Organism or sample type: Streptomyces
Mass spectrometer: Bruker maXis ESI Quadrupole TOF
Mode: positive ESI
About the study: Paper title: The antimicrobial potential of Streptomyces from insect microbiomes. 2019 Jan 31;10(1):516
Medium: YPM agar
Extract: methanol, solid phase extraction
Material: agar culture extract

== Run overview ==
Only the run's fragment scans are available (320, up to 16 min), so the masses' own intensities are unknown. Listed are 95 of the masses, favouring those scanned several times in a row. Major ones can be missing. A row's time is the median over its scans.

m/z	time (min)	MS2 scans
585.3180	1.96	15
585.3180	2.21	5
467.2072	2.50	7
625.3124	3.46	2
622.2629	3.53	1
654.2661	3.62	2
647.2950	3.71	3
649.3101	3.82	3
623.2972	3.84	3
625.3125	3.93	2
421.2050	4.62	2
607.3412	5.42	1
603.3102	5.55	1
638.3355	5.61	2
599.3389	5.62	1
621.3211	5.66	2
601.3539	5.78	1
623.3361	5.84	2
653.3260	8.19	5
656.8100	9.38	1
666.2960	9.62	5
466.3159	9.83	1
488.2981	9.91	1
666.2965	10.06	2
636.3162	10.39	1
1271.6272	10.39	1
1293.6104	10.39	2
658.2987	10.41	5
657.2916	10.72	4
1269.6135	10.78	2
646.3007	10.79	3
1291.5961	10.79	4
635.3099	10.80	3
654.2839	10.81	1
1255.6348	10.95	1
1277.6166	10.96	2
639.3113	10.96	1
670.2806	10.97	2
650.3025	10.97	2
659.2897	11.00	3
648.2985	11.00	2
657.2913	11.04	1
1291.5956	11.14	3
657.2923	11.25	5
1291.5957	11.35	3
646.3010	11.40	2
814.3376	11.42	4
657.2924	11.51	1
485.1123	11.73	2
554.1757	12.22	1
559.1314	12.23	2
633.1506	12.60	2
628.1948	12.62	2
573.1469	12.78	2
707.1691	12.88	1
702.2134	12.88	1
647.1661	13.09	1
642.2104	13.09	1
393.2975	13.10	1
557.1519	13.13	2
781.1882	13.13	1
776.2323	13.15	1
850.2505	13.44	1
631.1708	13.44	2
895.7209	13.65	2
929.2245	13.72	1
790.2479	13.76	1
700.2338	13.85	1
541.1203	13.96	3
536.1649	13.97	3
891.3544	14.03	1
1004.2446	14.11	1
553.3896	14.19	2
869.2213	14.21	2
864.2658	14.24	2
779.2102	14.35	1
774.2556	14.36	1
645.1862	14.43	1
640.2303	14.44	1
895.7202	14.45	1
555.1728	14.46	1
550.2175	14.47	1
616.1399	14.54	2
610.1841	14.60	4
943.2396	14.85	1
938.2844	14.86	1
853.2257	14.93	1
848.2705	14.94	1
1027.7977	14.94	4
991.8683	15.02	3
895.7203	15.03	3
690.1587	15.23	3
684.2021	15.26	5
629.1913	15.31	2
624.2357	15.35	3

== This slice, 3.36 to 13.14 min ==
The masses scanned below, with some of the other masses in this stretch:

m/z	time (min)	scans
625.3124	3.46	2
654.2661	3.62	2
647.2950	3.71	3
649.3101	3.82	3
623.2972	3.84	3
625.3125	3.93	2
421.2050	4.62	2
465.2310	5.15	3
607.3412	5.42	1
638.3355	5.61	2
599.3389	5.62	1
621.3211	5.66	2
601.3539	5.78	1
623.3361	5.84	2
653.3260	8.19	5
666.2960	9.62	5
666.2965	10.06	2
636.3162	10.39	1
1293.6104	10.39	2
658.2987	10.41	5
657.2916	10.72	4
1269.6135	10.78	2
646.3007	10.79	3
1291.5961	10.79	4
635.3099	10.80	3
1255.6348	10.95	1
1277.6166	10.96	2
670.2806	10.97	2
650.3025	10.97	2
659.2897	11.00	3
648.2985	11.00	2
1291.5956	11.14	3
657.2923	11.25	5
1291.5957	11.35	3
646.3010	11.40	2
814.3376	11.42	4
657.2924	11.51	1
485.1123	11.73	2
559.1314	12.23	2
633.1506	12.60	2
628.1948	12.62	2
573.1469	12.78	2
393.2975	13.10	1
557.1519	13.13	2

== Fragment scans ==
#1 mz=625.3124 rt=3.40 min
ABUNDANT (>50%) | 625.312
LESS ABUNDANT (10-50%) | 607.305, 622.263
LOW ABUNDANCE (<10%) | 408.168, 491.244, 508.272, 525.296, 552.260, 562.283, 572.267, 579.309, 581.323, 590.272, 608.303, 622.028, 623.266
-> Neutral losses: H2O to 607.305, CO2 to 581.323. No formula scored well. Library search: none.

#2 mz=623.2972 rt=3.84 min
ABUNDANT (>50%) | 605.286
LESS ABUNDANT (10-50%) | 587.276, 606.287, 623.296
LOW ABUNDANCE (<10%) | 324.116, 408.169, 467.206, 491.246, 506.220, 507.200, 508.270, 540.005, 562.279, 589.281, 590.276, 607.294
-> C35H41F2N2O6+ fits the precursor's mass; [M+H]+ of C35H40F2N2O6. Structure not assigned.
Annotated peaks:
623.296 precursor
605.286 C35H39F2N2O5+
587.276 C35H37F2N2O4+
562.279 C34H38F2NO4+
507.200 C30H29F2O5+

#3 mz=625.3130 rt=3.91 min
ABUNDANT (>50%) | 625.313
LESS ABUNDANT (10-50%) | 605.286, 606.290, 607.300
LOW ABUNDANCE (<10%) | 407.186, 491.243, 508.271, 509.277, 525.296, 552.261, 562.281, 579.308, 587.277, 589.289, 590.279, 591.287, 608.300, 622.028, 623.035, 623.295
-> Neutral losses: H2O + NH3 to 590.279. Ranked ion formulas (unconfirmed): C35H43F2N2O6+ 0.83; C34H45N2O9+ 0.13. If right, neutral C35H42F2N2O6, [M+H]+. Assuming C35H43F2N2O6+: fragments: 607.300 C35H41F2N2O5+, 591.287 C34H40FN2O6+, 589.289 C35H39F2N2O4+, 579.308 C34H41F2N2O4+, 562.281 C34H38F2NO4+, 552.261 C32H36F2NO5+. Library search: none.

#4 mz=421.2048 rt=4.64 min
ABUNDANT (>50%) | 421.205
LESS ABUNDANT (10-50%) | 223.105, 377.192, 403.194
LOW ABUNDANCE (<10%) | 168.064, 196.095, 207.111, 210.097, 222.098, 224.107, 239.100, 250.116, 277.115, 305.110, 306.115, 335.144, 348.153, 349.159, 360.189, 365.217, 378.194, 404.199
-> Neutral losses: H2O to 403.194. Ranked ion formulas (unconfirmed): C18H30N4NaO6+ 0.15. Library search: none.

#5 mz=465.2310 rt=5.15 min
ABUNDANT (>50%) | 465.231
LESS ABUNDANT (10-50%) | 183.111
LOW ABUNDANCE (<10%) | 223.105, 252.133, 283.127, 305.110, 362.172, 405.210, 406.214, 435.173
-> Ion C20H34N4NaO7+, likely [M+Na]+ of C20H34N4O7; structure open.
Annotated peaks:
465.231 precursor
405.210 C18H30N4NaO5+
Possible structures for C20H34N4O7 [M+Na]+ (probability):
CC(=O)N(O)CCCCCNC(=O)CCC(=O)N(O)CCCCCN1C(=O)CCC1=O (in silico): 0.22
something else: 0.78

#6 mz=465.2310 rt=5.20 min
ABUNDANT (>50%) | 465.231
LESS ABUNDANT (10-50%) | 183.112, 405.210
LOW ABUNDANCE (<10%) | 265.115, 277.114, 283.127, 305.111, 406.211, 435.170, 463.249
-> Ion C20H34N4NaO7+, likely [M+Na]+ of C20H34N4O7; structure open.
Annotated peaks:
465.231 precursor
405.210 C18H30N4NaO5+
Possible structures for C20H34N4O7 [M+Na]+ (probability):
CC(=O)N(O)CCCCCNC(=O)CCC(=O)N(O)CCCCCN1C(=O)CCC1=O (in silico): 0.22
something else: 0.78

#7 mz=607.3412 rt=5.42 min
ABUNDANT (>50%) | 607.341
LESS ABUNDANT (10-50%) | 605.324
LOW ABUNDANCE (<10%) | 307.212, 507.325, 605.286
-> Ion C27H48N6NaO8+, likely [M+Na]+ of C27H48N6O8; structure open.

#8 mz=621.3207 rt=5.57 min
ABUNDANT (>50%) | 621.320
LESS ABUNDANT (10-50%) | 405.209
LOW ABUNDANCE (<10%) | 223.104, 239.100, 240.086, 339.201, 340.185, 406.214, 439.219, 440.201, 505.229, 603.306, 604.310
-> Ion C27H46N6NaO9+, likely [M+Na]+ of C27H46N6O9; structure open. This scan alone may not settle the call.
Annotated peaks:
621.320 precursor
603.306 C27H44N6NaO8+
Possible structures for C27H46N6O9 [M+Na]+ (probability):
O=C1C=CC(=O)N(O)CCCCCNC(=O)CCC(=O)N(O)CCCCCNC(=O)CCC(=O)N(O)CCCCCN1 (in silico): 0.11
something else: 0.89

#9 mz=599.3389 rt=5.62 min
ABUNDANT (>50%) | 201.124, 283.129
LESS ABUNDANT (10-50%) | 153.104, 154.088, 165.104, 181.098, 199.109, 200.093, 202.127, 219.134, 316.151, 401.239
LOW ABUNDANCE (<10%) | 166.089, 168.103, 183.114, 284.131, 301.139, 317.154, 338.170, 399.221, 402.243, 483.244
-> Appears at about the same time as scan 8, and the two masses fit one molecule, C27H46N6O9, as [M+Na]+ there and [M+H]+ here. That would make the ion C27H47N6O9+.
Annotated peaks:
483.244 C22H35N4O8+
201.124 C9H17N2O3+
199.109 C9H15N2O3+
183.114 C9H15N2O2+
181.098 C9H13N2O2+
168.103 C9H14NO2+
165.104 C9H13N2O+
154.088 C8H12NO2+
153.104 C8H13N2O+
Possible structures for C27H46N6O9 [M+H]+ (probability):
O=C1CCC(=O)N(O)CCCCCNC(=O)CCC(=O)N(O)CCCCCNC(=O)CCC(=O)N(O)CCCC=CN1 (in silico): 0.15
something else: 0.85

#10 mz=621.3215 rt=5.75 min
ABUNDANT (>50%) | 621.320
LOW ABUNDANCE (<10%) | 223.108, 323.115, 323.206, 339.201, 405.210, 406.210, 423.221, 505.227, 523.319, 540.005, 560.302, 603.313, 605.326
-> Ion C27H46N6NaO9+, likely [M+Na]+ of C27H46N6O9; structure open.
Annotated peaks:
621.320 precursor
603.313 C27H44N6NaO8+
Possible structures for C27H46N6O9 [M+Na]+ (probability):
O=C1C=CC(=O)N(O)CCCCCNC(=O)CCC(=O)N(O)CCCCCNC(=O)CCC(=O)N(O)CCCCCN1 (in silico): 0.18
something else: 0.82

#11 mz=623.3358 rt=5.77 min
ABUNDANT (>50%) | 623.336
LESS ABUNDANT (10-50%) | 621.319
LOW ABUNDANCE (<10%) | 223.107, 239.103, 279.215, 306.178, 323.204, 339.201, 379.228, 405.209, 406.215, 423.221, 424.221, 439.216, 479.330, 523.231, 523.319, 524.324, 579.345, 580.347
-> Ion C27H48N6NaO9+, likely [M+Na]+ of C27H48N6O9; structure open.
Annotated peaks:
623.336 precursor
579.345 C26H48N6NaO7+

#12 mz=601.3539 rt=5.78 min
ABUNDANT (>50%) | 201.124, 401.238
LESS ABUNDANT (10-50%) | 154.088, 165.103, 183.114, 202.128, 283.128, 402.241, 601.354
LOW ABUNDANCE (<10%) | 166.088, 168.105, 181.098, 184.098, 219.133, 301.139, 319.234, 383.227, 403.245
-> Comes out with scan 11, and the two masses fit one molecule, C27H48N6O9, as [M+Na]+ there and [M+H]+ here. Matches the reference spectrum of deferrioxamine E. Formula C27H48N6O9, ion [M+H]+, structure O=C1CCC(=O)N(O)CCCCCNC(=O)CCC(=O)N(O)CCCCCNC(=O)CCC(=O)N(O)CCCCCN1.
Annotated peaks:
601.354 precursor
319.234 C14H31N4O4+
201.124 C9H17N2O3+
183.114 C9H15N2O2+
166.088 C9H12NO2+
165.103 C9H13N2O+
154.088 C8H12NO2+

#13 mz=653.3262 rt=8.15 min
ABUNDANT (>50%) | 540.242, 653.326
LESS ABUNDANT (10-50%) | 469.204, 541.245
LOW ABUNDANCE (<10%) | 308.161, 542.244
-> Ion formula probably C31H46N6NaO8+. Another ion of the same compound would help confirm this.

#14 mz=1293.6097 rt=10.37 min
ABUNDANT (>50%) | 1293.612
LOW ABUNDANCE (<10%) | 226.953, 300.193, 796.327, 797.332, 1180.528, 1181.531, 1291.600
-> Ion formula probably C62H86N12NaO17+. Likely class: Peptidomimetics.

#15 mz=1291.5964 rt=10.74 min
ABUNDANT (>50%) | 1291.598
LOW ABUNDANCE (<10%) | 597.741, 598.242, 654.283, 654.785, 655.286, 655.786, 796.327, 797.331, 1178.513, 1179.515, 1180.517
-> [M+Na]+ of C62H84N12O17; a weak lead is actinomycin X2, Cc1c2oc3c(C)ccc(C(=O)NC4C(=O)NC(C(C)C)C(=O)N5CC(=O)CC5C(=O)N(C)CC(=O)N(C)C(C(C)C)C(=O)OC4C)c3nc-2c(C(=O)NC2C(=O)NC(C(C)C)C(=O)N3CCCC3C(=O)N(C)CC(=O)N(C)C(C(C)C)C(=O)OC2C)c(N)c1=O or something close to it. Another ion of the same compound would help confirm this.

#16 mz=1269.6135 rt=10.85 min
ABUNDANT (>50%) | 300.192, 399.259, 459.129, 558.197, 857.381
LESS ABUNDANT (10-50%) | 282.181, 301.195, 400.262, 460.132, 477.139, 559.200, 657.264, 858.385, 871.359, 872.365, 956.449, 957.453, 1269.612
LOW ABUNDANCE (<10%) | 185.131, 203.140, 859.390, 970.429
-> Appears at about the same time as scan 15, and together they fit one molecule, C62H84N12O17, as [M+Na]+ there and [M+H]+ here. [M+H]+ of C62H84N12O17; a weak lead is actinomycin X2, Cc1c2oc3c(C)ccc(C(=O)NC4C(=O)NC(C(C)C)C(=O)N5CC(=O)CC5C(=O)N(C)CC(=O)N(C)C(C(C)C)C(=O)OC4C)c3nc-2c(C(=O)NC2C(=O)NC(C(C)C)C(=O)N3CCCC3C(=O)N(C)CC(=O)N(C)C(C(C)C)C(=O)OC2C)c(N)c1=O or something close to it.
Annotated peaks:
1269.612 precursor
203.140 C9H19N2O3+
185.131 C9H17N2O2+
Possible structures for C62H84N12O17 [M+H]+ (probability):
Actinomycin X2, Cc1c2oc3c(C)ccc(C(=O)NC4C(=O)NC(C(C)C)C(=O)N5CCCC5C(=O)N(C)CC(=O)N(C)C(C(C)C)C(=O)OC4C)c3nc-2c(C(=O)NC2C(=O)NC(C(C)C)C(=O)N3CC(=O)CC3C(=O)N(C)CC(=O)N(C)C(C(C)C)C(=O)OC2C)c(N)c1=O: 0.23
RSP 01, Cc1c2oc3c(C)ccc(C(=O)NC4C(=O)NC(C(C)C)C(=O)N5CCCC5C(=O)N(C)CC(=O)N(C)C(C(C)C)C(=O)OC4C)c3nc-2c(C(=O)NC2C(=O)NC(C(C)C)C(=O)N3C(=O)CCC3C(=O)N(C)CC(=O)N(C)C(C(C)C)C(=O)OC2C)c(N)c1=O: 0.04
something else: 0.73

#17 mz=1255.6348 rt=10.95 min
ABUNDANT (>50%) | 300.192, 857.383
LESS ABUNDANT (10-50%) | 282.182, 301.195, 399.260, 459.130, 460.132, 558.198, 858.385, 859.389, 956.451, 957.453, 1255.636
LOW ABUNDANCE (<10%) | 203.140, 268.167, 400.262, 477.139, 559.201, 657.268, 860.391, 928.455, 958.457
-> [M+H]+ of C62H86N12O16; a weak lead is Actinomycin D, Cc1c2oc3c(C)ccc(C(=O)NC4C(=O)NC(C(C)C)C(=O)N5CCCC5C(=O)N(C)CC(=O)N(C)C(C(C)C)C(=O)OC4C)c3nc-2c(C(=O)NC2C(=O)NC(C(C)C)C(=O)N3CCCC3C(=O)N(C)CC(=O)N(C)C(C(C)C)C(=O)OC2C)c(N)c1=O or something close to it. Likely class: Peptidomimetics.
Annotated peaks:
1255.636 precursor
203.140 C9H19N2O3+

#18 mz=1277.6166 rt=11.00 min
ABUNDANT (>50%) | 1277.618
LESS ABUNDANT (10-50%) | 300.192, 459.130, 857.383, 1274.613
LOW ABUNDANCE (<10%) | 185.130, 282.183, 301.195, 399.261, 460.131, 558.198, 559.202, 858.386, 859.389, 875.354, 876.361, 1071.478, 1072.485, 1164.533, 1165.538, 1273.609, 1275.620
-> Elutes with scan 17, and together they fit one molecule, C62H86N12O16, as [M+H]+ there and [M+Na]+ here. Going by this scan only: Likely Actinomycin D-CD, CCC(C)C1NC(=O)C(NC(=O)c2cccc3oc4c(C)c(=O)c(N)c(C(=O)NC5C(=O)NC(C(C)C)C(=O)N6CCCC6C(=O)N(C)CC(=O)N(C)C(C(C)C)C(=O)OC5C)c-4nc23)C(C)OC(=O)C(C(C)C)N(C)C(=O)CN(C)C(=O)C2CCCN2C1=O or a close isomer (C62H86N12O16, [M+Na]+).

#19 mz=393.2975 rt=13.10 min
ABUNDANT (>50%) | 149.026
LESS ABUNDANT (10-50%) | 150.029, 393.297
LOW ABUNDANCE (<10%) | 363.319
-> Ion formula probably C22H42NaO4+. This scan alone may not settle the call. Much of the strong signal is not assigned to this ion.

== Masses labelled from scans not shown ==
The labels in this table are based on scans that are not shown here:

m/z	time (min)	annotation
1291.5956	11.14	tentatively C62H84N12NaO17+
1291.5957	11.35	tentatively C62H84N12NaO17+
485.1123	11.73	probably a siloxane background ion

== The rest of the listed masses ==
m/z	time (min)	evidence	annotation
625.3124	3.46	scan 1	unknown
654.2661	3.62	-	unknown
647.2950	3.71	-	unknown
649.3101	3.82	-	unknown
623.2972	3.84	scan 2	probably C35H40F2N2O6 [M+H]+
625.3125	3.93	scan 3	unknown
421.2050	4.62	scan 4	unknown
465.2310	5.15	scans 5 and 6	probably C20H34N4O7 [M+Na]+
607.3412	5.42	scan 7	probably C27H48N6O8 [M+Na]+
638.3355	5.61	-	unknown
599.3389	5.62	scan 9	probably C27H46N6O9 [M+H]+
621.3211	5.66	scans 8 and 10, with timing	probably [M+Na]+ of the molecule that gives 599.3389 (C27H46N6O9)
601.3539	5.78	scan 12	putatively deferrioxamine E, C27H48N6O9 [M+H]+
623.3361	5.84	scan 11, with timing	probably [M+Na]+ of the molecule that gives 601.3539 (putatively deferrioxamine E)
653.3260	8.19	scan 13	tentatively C31H46N6NaO8+
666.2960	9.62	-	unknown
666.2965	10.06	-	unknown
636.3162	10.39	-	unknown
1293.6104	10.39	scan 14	tentatively C62H86N12NaO17+
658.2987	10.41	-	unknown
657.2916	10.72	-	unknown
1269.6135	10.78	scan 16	tentatively actinomycin X2 or an isomer, C62H84N12O17 [M+H]+
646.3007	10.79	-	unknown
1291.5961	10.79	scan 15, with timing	probably [M+Na]+ of the molecule that gives 1269.6135 (tentatively actinomycin X2 or an isomer)
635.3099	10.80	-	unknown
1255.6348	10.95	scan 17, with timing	tentatively Actinomycin D or an isomer, C62H86N12O16 [M+H]+, though it may just be [M+H]+ of the molecule that gives 1277.6166 (likely Actinomycin D-CD or an isomer)
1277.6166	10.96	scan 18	likely Actinomycin D-CD or an isomer, C62H86N12O16 [M+Na]+
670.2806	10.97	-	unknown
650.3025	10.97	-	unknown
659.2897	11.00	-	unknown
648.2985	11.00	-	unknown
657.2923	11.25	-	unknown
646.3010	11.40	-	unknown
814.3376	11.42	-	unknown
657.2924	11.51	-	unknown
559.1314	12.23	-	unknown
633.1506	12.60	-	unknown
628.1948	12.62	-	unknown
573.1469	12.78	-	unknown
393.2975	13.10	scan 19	tentatively C22H42NaO4+ (the spectrum may be mixed)
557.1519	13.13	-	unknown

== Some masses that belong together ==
- At 5.62 min, 2 masses probably come from one molecule, C27H46N6O9: 599.3389 [M+H]+ and 621.3211 [M+Na]+.
- At 5.78 min, 2 masses probably come from one molecule, putatively deferrioxamine E (C27H48N6O9): 601.3539 [M+H]+ and 623.3361 [M+Na]+.
- At 10.78 min, 2 masses probably come from one molecule, tentatively actinomycin X2 or an isomer (C62H84N12O17): 1269.6135 [M+H]+ and 1291.5961 [M+Na]+.